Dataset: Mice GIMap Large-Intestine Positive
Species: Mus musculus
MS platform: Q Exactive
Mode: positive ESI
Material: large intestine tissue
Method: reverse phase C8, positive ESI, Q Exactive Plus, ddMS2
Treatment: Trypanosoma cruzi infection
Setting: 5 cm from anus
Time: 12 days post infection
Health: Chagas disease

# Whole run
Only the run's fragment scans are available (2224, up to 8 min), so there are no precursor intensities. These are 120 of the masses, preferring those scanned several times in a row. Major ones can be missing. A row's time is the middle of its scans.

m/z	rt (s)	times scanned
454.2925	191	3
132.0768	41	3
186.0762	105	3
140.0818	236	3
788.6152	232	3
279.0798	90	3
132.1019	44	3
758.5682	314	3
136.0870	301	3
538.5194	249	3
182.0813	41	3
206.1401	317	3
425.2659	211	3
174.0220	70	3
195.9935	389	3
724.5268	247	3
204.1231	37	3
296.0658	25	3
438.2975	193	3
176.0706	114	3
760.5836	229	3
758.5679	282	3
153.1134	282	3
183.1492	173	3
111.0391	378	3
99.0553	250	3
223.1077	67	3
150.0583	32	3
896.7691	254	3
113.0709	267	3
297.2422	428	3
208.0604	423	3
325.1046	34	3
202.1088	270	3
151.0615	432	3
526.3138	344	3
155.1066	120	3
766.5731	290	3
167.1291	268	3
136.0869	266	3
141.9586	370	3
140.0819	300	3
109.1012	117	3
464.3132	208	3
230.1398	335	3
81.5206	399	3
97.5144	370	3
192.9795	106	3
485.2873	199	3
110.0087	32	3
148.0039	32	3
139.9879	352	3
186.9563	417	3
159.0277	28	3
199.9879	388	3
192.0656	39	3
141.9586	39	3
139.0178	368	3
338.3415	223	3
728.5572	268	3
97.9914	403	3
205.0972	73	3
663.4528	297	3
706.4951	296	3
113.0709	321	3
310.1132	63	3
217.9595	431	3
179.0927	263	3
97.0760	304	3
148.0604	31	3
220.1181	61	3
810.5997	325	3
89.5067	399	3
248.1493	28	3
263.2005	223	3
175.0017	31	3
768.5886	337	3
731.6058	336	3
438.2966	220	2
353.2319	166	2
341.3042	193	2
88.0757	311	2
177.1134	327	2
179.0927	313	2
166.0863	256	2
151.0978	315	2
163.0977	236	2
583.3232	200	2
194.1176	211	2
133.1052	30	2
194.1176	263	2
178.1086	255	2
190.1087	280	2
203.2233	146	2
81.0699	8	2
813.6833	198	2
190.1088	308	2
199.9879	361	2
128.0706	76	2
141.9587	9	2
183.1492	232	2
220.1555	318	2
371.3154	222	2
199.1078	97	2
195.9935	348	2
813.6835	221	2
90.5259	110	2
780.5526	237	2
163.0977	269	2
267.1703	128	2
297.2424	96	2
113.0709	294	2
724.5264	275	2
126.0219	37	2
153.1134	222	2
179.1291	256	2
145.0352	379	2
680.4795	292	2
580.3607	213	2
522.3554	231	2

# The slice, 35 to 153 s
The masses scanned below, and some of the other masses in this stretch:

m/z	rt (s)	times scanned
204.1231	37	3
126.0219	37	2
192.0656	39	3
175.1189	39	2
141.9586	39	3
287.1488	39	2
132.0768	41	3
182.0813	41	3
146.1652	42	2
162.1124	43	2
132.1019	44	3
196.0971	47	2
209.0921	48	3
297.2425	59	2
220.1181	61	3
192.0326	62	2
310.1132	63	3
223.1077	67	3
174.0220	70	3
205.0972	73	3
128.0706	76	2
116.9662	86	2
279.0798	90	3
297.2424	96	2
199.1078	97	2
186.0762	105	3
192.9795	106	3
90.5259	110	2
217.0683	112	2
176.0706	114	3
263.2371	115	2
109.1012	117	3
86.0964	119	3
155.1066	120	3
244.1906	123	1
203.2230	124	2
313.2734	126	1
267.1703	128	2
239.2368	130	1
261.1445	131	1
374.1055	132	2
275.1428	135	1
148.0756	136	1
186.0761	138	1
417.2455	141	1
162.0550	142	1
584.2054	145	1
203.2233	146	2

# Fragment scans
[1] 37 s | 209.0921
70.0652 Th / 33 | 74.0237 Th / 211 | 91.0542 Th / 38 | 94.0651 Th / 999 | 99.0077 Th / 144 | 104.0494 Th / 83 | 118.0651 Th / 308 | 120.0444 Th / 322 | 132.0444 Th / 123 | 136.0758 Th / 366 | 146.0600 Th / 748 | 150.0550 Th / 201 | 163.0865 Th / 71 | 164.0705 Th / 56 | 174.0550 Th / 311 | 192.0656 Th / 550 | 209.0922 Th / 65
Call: [M+H]+ of Kynurenine (C10H12N2O3); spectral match. OC(=O)C(N)CC(=O)c1ccccc1N A positional isomer or stereoisomer could give the same spectrum.
Peak assignments:
  74.0237: C2H4NO2+
  94.0651: C6H8N+ (*c1ccccc1N)
  99.0077: C4H3O3+
  104.0494: C7H6N+
  118.0651: C8H8N+
  120.0444: C7H6NO+ (*C(=O)c1ccccc1N)
  132.0444: C8H6NO+
  136.0758: C8H10NO+ (*CC(=O)c1ccccc1N)
  146.0600: C9H8NO+
  150.0550: C8H8NO2+
  163.0865: C9H11N2O+
  164.0705: C9H10NO2+
  174.0550: C10H8NO2+
  192.0656: C10H10NO3+
  209.0922: precursor

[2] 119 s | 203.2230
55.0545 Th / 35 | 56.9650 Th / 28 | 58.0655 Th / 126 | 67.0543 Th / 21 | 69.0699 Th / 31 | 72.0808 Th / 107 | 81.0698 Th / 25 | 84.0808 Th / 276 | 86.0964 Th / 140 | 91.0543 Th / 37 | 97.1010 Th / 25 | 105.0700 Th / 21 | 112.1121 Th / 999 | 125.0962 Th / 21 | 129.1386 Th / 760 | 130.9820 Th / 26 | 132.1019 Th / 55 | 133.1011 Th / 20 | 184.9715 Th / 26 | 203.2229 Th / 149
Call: [M+H]+ of Spermine (C10H26N4); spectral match. NCCCNCCCCNCCCN Stereochemistry is not determined.
Peak assignments:
  58.0655: C3H8N+
  72.0808: C4H10N+
  84.0808: C5H10N+
  129.1386: C7H17N2+ (*CCCCNCCCN)
  203.2229: precursor

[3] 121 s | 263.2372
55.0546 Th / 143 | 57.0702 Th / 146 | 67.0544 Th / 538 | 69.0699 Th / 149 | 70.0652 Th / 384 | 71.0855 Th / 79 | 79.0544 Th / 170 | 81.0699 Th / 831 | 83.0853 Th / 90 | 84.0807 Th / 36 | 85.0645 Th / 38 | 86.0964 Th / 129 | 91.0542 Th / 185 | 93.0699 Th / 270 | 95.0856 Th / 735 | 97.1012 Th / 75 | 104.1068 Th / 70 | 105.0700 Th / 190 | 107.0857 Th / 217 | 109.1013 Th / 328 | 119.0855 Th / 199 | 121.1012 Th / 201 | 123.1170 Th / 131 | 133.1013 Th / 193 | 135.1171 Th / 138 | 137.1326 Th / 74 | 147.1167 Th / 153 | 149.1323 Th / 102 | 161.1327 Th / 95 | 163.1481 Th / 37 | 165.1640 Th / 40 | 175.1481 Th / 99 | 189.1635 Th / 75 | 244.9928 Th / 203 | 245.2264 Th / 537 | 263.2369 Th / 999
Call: C18H32O2, seen as [M+H-H2O]+: FA 18:2. The chain is known only by its carbons and double bonds.
Peak assignments:
  55.0546: C4H7+
  57.0702: C4H9+
  67.0544: C5H7+
  69.0699: C5H9+
  71.0855: C5H11+
  79.0544: C6H7+
  81.0699: C6H9+
  83.0853: C6H11+
  85.0645: C5H9O+
  91.0542: C7H7+
  93.0699: C7H9+
  95.0856: C7H11+
  97.1012: C7H13+
  105.0700: C8H9+
  107.0857: C8H11+
  109.1013: C8H13+
  119.0855: C9H11+
  121.1012: C9H13+
  123.1170: C9H15+
  133.1013: C10H13+
  135.1171: C10H15+
  137.1326: C10H17+
  147.1167: C11H15+
  149.1323: C11H17+
  161.1327: C12H17+
  175.1481: C13H19+
  263.2369: precursor

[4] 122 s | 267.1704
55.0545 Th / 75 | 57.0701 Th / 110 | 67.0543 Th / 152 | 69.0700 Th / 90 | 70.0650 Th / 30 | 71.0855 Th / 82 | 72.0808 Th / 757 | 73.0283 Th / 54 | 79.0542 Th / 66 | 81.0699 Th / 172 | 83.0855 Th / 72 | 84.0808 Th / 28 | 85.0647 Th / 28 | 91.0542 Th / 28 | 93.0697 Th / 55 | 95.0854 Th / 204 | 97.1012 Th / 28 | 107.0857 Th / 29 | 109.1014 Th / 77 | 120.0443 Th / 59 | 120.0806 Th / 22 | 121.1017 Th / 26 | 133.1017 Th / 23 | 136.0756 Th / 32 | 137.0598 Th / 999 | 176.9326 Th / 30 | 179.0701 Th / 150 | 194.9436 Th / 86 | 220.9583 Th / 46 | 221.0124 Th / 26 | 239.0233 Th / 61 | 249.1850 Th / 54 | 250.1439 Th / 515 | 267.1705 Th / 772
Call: Ion formula C14H23N2O3+; adduct and structure open.
Peak assignments:
  55.0545: C4H7+
  57.0701: C4H9+
  67.0543: C5H7+
  69.0700: C5H9+
  71.0855: C5H11+
  72.0808: C4H10N+
  73.0283: C3H5O2+
  79.0542: C6H7+
  81.0699: C6H9+
  83.0855: C6H11+
  93.0697: C7H9+
  95.0854: C7H11+
  109.1014: C8H13+
  120.0443: C7H6NO+
  137.0598: C8H9O2+
  179.0701: C10H11O3+
  250.1439: C14H20NO3+
  267.1705: precursor

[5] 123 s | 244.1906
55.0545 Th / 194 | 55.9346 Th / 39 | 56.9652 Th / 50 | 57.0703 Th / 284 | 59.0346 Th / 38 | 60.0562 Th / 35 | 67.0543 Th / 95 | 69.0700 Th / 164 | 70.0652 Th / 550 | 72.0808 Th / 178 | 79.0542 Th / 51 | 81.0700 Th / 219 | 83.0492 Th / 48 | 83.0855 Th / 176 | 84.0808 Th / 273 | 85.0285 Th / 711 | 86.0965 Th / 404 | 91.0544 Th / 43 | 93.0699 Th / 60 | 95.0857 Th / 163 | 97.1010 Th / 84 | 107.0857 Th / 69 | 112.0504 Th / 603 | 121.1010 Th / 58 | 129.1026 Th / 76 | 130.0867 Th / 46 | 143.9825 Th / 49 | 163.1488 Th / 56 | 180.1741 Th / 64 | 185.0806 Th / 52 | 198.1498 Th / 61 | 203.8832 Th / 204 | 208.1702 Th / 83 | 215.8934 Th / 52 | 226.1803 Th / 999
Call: Ion formula C13H26NO3+; adduct and structure open.
Peak assignments:
  55.0545: C4H7+
  57.0703: C4H9+
  67.0543: C5H7+
  69.0700: C5H9+
  70.0652: C4H8N+
  72.0808: C4H10N+
  79.0542: C6H7+
  81.0700: C6H9+
  83.0492: C5H7O+
  83.0855: C6H11+
  84.0808: C5H10N+
  85.0285: C4H5O2+
  86.0965: C5H12N+
  91.0544: C7H7+
  93.0699: C7H9+
  95.0857: C7H11+
  97.1010: C7H13+
  107.0857: C8H11+
  121.1010: C9H13+
  130.0867: C6H12NO2+
  163.1488: C12H19+
  180.1741: C12H22N+
  198.1498: C11H20NO2+
  208.1702: C13H22NO+
  226.1803: C13H24NO2+

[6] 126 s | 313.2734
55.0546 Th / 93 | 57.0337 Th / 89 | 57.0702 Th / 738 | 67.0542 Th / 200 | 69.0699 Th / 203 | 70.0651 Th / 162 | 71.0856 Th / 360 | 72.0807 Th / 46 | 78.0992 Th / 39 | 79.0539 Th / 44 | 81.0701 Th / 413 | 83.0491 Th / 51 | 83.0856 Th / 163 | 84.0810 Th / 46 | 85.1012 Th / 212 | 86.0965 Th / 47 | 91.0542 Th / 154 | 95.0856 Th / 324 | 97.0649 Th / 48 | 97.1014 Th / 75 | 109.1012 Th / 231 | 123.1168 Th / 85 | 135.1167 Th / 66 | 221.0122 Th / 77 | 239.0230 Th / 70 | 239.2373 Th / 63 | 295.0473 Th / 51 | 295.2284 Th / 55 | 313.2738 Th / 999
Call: The ion is best explained as C19H37O3+.
Peak assignments:
  55.0546: C4H7+
  57.0337: C3H5O+
  57.0702: C4H9+
  67.0542: C5H7+
  69.0699: C5H9+
  71.0856: C5H11+
  79.0539: C6H7+
  81.0701: C6H9+
  83.0491: C5H7O+
  83.0856: C6H11+
  85.1012: C6H13+
  91.0542: C7H7+
  95.0856: C7H11+
  97.0649: C6H9O+
  97.1014: C7H13+
  109.1012: C8H13+
  123.1168: C9H15+
  135.1167: C10H15+
  239.2373: C16H31O+
  313.2738: precursor

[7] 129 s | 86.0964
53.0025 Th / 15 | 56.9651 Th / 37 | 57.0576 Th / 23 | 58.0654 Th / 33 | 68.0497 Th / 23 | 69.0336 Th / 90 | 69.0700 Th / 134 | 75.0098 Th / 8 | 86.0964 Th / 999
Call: Ion formula C5H12N+; adduct and structure open. May be an in-source fragment.
Peak assignments:
  58.0654: C3H8N+
  69.0700: C5H9+
  86.0964: precursor

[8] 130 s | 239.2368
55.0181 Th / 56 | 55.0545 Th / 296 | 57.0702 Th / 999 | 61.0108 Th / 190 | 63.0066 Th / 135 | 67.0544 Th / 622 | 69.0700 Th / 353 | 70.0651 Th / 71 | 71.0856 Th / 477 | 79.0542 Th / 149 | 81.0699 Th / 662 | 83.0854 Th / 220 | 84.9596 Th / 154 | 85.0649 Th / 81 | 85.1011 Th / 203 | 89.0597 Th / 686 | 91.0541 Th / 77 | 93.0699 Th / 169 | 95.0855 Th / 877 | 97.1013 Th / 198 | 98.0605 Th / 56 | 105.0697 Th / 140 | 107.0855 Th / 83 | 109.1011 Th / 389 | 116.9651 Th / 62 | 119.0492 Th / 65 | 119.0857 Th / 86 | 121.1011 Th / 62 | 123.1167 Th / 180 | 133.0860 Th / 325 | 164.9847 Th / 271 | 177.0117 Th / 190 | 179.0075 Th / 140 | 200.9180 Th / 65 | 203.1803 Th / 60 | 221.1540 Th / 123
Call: Ion formula C16H31O+; adduct and structure open.
Peak assignments:
  55.0181: C3H3O+
  55.0545: C4H7+
  57.0702: C4H9+
  67.0544: C5H7+
  69.0700: C5H9+
  71.0856: C5H11+
  79.0542: C6H7+
  81.0699: C6H9+
  83.0854: C6H11+
  85.0649: C5H9O+
  85.1011: C6H13+
  93.0699: C7H9+
  95.0855: C7H11+
  97.1013: C7H13+
  107.0855: C8H11+
  109.1011: C8H13+
  121.1011: C9H13+
  123.1167: C9H15+
Ranked candidates for C16H30O [M+H]+:
  hexadec-1-yn-3-ol, C#CC(O)CCCCCCCCCCCCC 7%
  hexadec-1-en-5-one, C=CCCC(=O)CCCCCCCCCCC 4%
  something else 89%

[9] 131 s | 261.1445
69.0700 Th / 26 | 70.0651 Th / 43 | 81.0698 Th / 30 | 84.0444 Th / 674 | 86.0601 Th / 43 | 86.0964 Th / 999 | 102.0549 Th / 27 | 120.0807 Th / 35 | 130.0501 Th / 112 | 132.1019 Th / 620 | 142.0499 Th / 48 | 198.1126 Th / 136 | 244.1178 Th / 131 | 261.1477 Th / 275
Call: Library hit: gamma-Glutamylleucine; C11H20N2O5; [M+H]+; O=C(O)C(N)CCC(=O)NC(CC(C)C)C(=O)O. Regioisomers cannot be ruled out by MS2.
Peak assignments:
  84.0444: C4H6NO+
  86.0601: C4H8NO+
  86.0964: C5H12N+
  102.0549: C4H8NO2+
  130.0501: C5H8NO3+
  132.1019: C6H14NO2+
  142.0499: C6H8NO3+
  198.1126: C10H16NO3+
  244.1178: C11H18NO5+

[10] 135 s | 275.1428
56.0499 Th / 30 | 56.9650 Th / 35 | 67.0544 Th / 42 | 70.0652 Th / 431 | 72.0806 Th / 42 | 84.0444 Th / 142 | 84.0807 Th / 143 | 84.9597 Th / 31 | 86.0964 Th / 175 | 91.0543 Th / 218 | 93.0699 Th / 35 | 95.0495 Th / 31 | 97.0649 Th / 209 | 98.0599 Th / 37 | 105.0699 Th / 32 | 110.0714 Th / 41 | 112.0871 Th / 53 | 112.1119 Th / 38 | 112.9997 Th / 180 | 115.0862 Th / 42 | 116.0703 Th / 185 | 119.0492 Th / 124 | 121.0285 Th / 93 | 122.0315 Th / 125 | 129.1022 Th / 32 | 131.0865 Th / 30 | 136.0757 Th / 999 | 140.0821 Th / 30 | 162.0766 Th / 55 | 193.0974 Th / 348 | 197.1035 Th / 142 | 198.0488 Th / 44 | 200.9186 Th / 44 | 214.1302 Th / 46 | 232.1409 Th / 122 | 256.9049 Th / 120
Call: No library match. Formula candidates: C12H23N2O3S+, score 0.12. Fragments with one fitting formula: 116.0703 C5H10NO2+, 97.0649 C6H9O+, 91.0543 C7H7+, 86.0964 C5H12N+, 84.0807 C5H10N+, 84.0444 C4H6NO+, 70.0652 C4H8N+. Commonly read as 91.0543 (benzyl or tropylium), 86.0964 (leucine or isoleucine immonium), 70.0652 (proline immonium), though other structures fit.

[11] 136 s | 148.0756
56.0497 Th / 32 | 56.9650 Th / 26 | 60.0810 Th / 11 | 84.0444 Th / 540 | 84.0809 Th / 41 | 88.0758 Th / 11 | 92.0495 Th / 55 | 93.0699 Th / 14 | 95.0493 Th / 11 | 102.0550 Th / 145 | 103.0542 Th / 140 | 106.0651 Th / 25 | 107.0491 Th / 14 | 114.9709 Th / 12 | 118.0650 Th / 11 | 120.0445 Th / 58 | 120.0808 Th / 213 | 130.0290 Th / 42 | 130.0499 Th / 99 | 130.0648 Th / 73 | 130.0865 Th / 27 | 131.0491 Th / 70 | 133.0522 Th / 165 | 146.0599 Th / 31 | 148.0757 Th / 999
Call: Ion formula C9H10NO+; adduct and structure open. May be an in-source fragment.
Peak assignments:
  56.0497: C3H6N+
  84.0444: C4H6NO+
  92.0495: C6H6N+
  103.0542: C8H7+
  106.0651: C7H8N+
  120.0445: C7H6NO+
  120.0808: C8H10N+
  130.0648: C9H8N+
  131.0491: C9H7O+
  133.0522: C8H7NO+•
  148.0757: precursor

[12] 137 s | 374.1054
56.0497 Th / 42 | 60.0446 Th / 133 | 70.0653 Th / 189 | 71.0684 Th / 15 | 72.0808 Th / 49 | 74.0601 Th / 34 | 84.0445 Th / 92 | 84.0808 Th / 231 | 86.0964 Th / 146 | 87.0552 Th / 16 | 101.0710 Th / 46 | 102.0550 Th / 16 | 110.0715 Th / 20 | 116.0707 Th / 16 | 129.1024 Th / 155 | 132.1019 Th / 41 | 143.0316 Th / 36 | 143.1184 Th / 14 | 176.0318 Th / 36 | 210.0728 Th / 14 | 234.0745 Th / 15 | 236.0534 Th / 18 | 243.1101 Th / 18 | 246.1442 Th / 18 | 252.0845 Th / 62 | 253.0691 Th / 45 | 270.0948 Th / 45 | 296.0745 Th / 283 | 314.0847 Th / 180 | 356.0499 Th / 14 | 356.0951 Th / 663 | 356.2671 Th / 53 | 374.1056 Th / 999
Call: C13H21NNaO10+; most likely C13H21NO10 as [M+Na]+. No structure assigned.
Peak assignments:
  56.0497: C3H6N+
  60.0446: C2H6NO+
  70.0653: C4H8N+
  72.0808: C4H10N+
  74.0601: C3H8NO+
  84.0445: C4H6NO+
  84.0808: C5H10N+
  86.0964: C5H12N+
  132.1019: C6H14NO2+
  143.0316: C4H8NaO4+
  176.0318: C7H7NNaO3+
  252.0845: C10H15NNaO5+
  253.0691: C10H14NaO6+
  270.0948: C10H17NNaO6+
  296.0745: C11H15NNaO7+
  314.0847: C11H17NNaO8+
  356.0951: C13H19NNaO9+
  374.1056: precursor
Ranked candidates for C13H21NO10 [M+Na]+:
  N-Acetyl-9-O-acetylneuraminic acid, CC(=O)NC1C(O)CC(O)(C(=O)O)OC1C(O)C(O)COC(C)=O 16%
  CC(=O)NC1C(OC(C)=O)CC(O)(C(=O)O)OC1C(O)C(O)CO 14%
  7-O-Acetyl-N-acetylneuraminic acid, CC(=O)NC1C(O)CC(O)(C(=O)O)OC1C(OC(C)=O)C(O)CO 7%
  CC(=O)NC1C(O)CC(O)(C(=O)O)OC1C(O)C(CO)OC(C)=O 4%
  something else 59%

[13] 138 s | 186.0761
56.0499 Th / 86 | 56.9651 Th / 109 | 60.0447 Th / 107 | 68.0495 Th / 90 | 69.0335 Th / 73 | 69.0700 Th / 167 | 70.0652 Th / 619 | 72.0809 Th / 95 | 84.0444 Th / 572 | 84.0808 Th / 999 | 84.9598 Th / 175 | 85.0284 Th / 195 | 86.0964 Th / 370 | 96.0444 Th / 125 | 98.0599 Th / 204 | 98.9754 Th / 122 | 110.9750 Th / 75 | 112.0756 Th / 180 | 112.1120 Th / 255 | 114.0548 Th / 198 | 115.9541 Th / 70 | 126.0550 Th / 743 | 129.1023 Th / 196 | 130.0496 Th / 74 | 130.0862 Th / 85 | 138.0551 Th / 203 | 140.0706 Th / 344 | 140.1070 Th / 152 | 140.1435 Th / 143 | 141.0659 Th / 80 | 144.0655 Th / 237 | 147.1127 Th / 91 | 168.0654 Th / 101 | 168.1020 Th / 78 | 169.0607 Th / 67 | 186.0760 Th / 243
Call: Ion formula C8H12NO4+; adduct and structure open.
Peak assignments:
  56.0499: C3H6N+
  60.0447: C2H6NO+
  68.0495: C4H6N+
  69.0335: C4H5O+
  69.0700: C5H9+
  70.0652: C4H8N+
  72.0809: C4H10N+
  84.0444: C4H6NO+
  84.0808: C5H10N+
  85.0284: C4H5O2+
  86.0964: C5H12N+
  96.0444: C5H6NO+
  98.0599: C5H8NO+
  112.0756: C6H10NO+
  114.0548: C5H8NO2+
  126.0550: C6H8NO2+
  130.0496: C5H8NO3+
  130.0862: C6H12NO2+
  138.0551: C7H8NO2+
  140.0706: C7H10NO2+
  144.0655: C6H10NO3+
  168.0654: C8H10NO3+
  186.0760: precursor

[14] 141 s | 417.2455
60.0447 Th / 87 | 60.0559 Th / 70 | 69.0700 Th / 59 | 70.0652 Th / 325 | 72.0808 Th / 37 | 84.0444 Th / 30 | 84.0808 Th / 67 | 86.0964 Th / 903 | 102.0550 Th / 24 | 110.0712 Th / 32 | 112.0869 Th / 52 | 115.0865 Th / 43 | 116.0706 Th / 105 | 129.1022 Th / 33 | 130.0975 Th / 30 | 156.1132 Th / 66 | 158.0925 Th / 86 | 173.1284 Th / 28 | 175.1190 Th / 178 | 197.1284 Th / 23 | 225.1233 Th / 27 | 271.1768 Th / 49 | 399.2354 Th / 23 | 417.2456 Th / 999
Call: C17H33N6O6+; most likely C17H32N6O6 as [M+H]+. No structure assigned.
Peak assignments:
  60.0447: C2H6NO+
  69.0700: C5H9+
  70.0652: C4H8N+
  72.0808: C4H10N+
  84.0808: C5H10N+
  86.0964: C5H12N+
  112.0869: C5H10N3+
  115.0865: C5H11N2O+
  116.0706: C5H10NO2+
  156.1132: C7H14N3O+
  158.0925: C6H12N3O2+
  175.1190: C6H15N4O2+
  271.1768: C12H23N4O3+
  417.2456: precursor

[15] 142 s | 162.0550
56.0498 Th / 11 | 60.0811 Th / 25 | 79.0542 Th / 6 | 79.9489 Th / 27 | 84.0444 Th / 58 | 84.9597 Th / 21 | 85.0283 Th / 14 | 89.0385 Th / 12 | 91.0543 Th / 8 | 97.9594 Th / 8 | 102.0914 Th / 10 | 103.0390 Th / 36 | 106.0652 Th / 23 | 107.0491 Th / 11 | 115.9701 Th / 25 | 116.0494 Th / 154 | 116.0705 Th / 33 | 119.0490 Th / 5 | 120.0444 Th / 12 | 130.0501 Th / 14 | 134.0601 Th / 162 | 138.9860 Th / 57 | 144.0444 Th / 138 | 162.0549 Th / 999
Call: Ion formula C9H8NO2+; adduct and structure open.
Peak assignments:
  85.0283: C4H5O2+
  89.0385: C7H5+
  91.0543: C7H7+
  106.0652: C7H8N+
  107.0491: C7H7O+
  116.0494: C8H6N+
  120.0444: C7H6NO+
  134.0601: C8H8NO+
  144.0444: C9H6NO+
  162.0549: precursor

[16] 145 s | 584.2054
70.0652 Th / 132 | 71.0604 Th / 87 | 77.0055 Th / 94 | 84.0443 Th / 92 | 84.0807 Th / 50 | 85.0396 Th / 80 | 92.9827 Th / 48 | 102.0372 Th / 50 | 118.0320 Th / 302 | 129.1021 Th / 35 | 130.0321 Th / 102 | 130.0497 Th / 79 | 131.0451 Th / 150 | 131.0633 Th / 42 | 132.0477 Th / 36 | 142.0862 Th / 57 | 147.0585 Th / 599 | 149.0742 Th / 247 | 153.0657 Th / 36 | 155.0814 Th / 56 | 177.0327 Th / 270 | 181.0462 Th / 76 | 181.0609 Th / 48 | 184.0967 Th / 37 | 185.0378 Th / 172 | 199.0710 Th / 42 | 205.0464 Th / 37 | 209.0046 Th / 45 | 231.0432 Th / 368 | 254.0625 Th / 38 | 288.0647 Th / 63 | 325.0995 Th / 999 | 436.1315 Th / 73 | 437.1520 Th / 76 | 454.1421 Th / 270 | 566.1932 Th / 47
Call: C21H38N5O10S2+; most likely C21H37N5O10S2 as [M+H]+. No structure assigned.
Peak assignments:
  70.0652: C4H8N+
  71.0604: C3H7N2+
  77.0055: C2H5OS+
  84.0443: C4H6NO+
  84.0807: C5H10N+
  85.0396: C3H5N2O+
  102.0372: C4H8NS+
  118.0320: C4H8NOS+
  130.0321: C5H8NOS+
  130.0497: C5H8NO3+
  131.0451: C4H7N2O3+
  131.0633: C5H11N2S+
  142.0862: C7H12NO2+
  147.0585: C5H11N2OS+
  149.0742: C5H13N2OS+
  155.0814: C7H11N2O2+
  181.0609: C8H9N2O3+
  199.0710: C8H11N2O4+
  454.1421: C15H28N5O7S2+
  566.1932: C21H36N5O9S2+
Ranked candidates for C21H37N5O10S2 [M+H]+:
  CC(C)(CO)C(O)C(=O)NCCC(=O)NCCSSCC(NC(=O)CCC(N)C(=O)O)C(=O)NCC(=O)O (in silico) 23%
  something else 77%

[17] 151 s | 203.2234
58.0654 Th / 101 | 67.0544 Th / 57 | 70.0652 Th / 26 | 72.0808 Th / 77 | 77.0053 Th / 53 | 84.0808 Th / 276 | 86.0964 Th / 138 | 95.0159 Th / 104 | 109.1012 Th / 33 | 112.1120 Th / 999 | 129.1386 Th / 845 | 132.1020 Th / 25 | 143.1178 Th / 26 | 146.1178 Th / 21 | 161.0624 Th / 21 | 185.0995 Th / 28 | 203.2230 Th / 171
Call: [M+H]+, C10H26N4, C(CCN)NCCCCNCCCN, Spermine [level 2].
Peak assignments:
  58.0654: C3H8N+
  70.0652: C4H8N+
  72.0808: C4H10N+
  84.0808: C5H10N+
  129.1386: C7H17N2+ (*CCCCNCCCN)
  203.2230: precursor

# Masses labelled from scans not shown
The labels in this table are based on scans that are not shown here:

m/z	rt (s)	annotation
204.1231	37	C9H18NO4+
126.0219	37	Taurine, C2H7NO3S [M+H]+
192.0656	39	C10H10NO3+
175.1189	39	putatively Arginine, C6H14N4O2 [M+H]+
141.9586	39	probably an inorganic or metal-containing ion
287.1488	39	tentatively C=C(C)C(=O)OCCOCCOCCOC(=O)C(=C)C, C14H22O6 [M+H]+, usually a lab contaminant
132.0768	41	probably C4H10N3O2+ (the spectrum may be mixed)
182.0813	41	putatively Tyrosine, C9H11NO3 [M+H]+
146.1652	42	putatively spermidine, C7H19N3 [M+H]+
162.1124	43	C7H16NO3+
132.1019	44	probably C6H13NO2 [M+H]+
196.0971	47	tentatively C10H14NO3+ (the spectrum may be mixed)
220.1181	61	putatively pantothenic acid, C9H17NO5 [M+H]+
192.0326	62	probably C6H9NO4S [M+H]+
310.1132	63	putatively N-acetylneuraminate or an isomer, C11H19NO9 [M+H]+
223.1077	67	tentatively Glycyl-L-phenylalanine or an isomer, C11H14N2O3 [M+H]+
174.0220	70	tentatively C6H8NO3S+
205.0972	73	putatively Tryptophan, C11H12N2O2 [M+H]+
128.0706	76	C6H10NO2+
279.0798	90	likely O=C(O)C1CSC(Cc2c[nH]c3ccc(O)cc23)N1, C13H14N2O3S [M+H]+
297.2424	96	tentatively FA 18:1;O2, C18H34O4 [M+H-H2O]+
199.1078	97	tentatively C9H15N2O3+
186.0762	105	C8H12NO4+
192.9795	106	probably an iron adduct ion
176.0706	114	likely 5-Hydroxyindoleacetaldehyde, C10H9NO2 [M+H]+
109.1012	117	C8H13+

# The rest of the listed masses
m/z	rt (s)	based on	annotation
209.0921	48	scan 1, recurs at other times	putatively Kynurenine, C10H12N2O3 [M+H]+ (perhaps background, or a peak's tail)
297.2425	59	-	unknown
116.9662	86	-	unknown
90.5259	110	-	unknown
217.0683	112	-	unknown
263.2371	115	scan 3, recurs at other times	putatively FA 18:2, C18H32O2 [M+H-H2O]+ (perhaps background, or a peak's tail)
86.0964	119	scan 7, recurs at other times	C5H12N+ (perhaps background, or a peak's tail)
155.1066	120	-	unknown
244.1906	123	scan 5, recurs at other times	C13H26NO3+ (perhaps background, or a peak's tail)
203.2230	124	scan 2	putatively Spermine, C10H26N4 [M+H]+
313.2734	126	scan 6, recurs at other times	C19H37O3+ (perhaps background, or a peak's tail)
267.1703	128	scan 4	C14H23N2O3+
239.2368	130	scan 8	C16H31O+
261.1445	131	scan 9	putatively gamma-Glutamylleucine or an isomer, C11H20N2O5 [M+H]+
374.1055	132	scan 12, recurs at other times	probably C13H21NO10 [M+Na]+ (perhaps background, or a peak's tail)
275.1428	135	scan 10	unknown
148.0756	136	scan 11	C9H10NO+
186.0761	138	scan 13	C8H12NO4+
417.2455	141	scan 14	probably C17H32N6O6 [M+H]+
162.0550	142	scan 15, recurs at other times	C9H8NO2+ (perhaps background, or a peak's tail)
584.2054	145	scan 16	probably C21H37N5O10S2 [M+H]+
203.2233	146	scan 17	putatively Spermine, C10H26N4 [M+H]+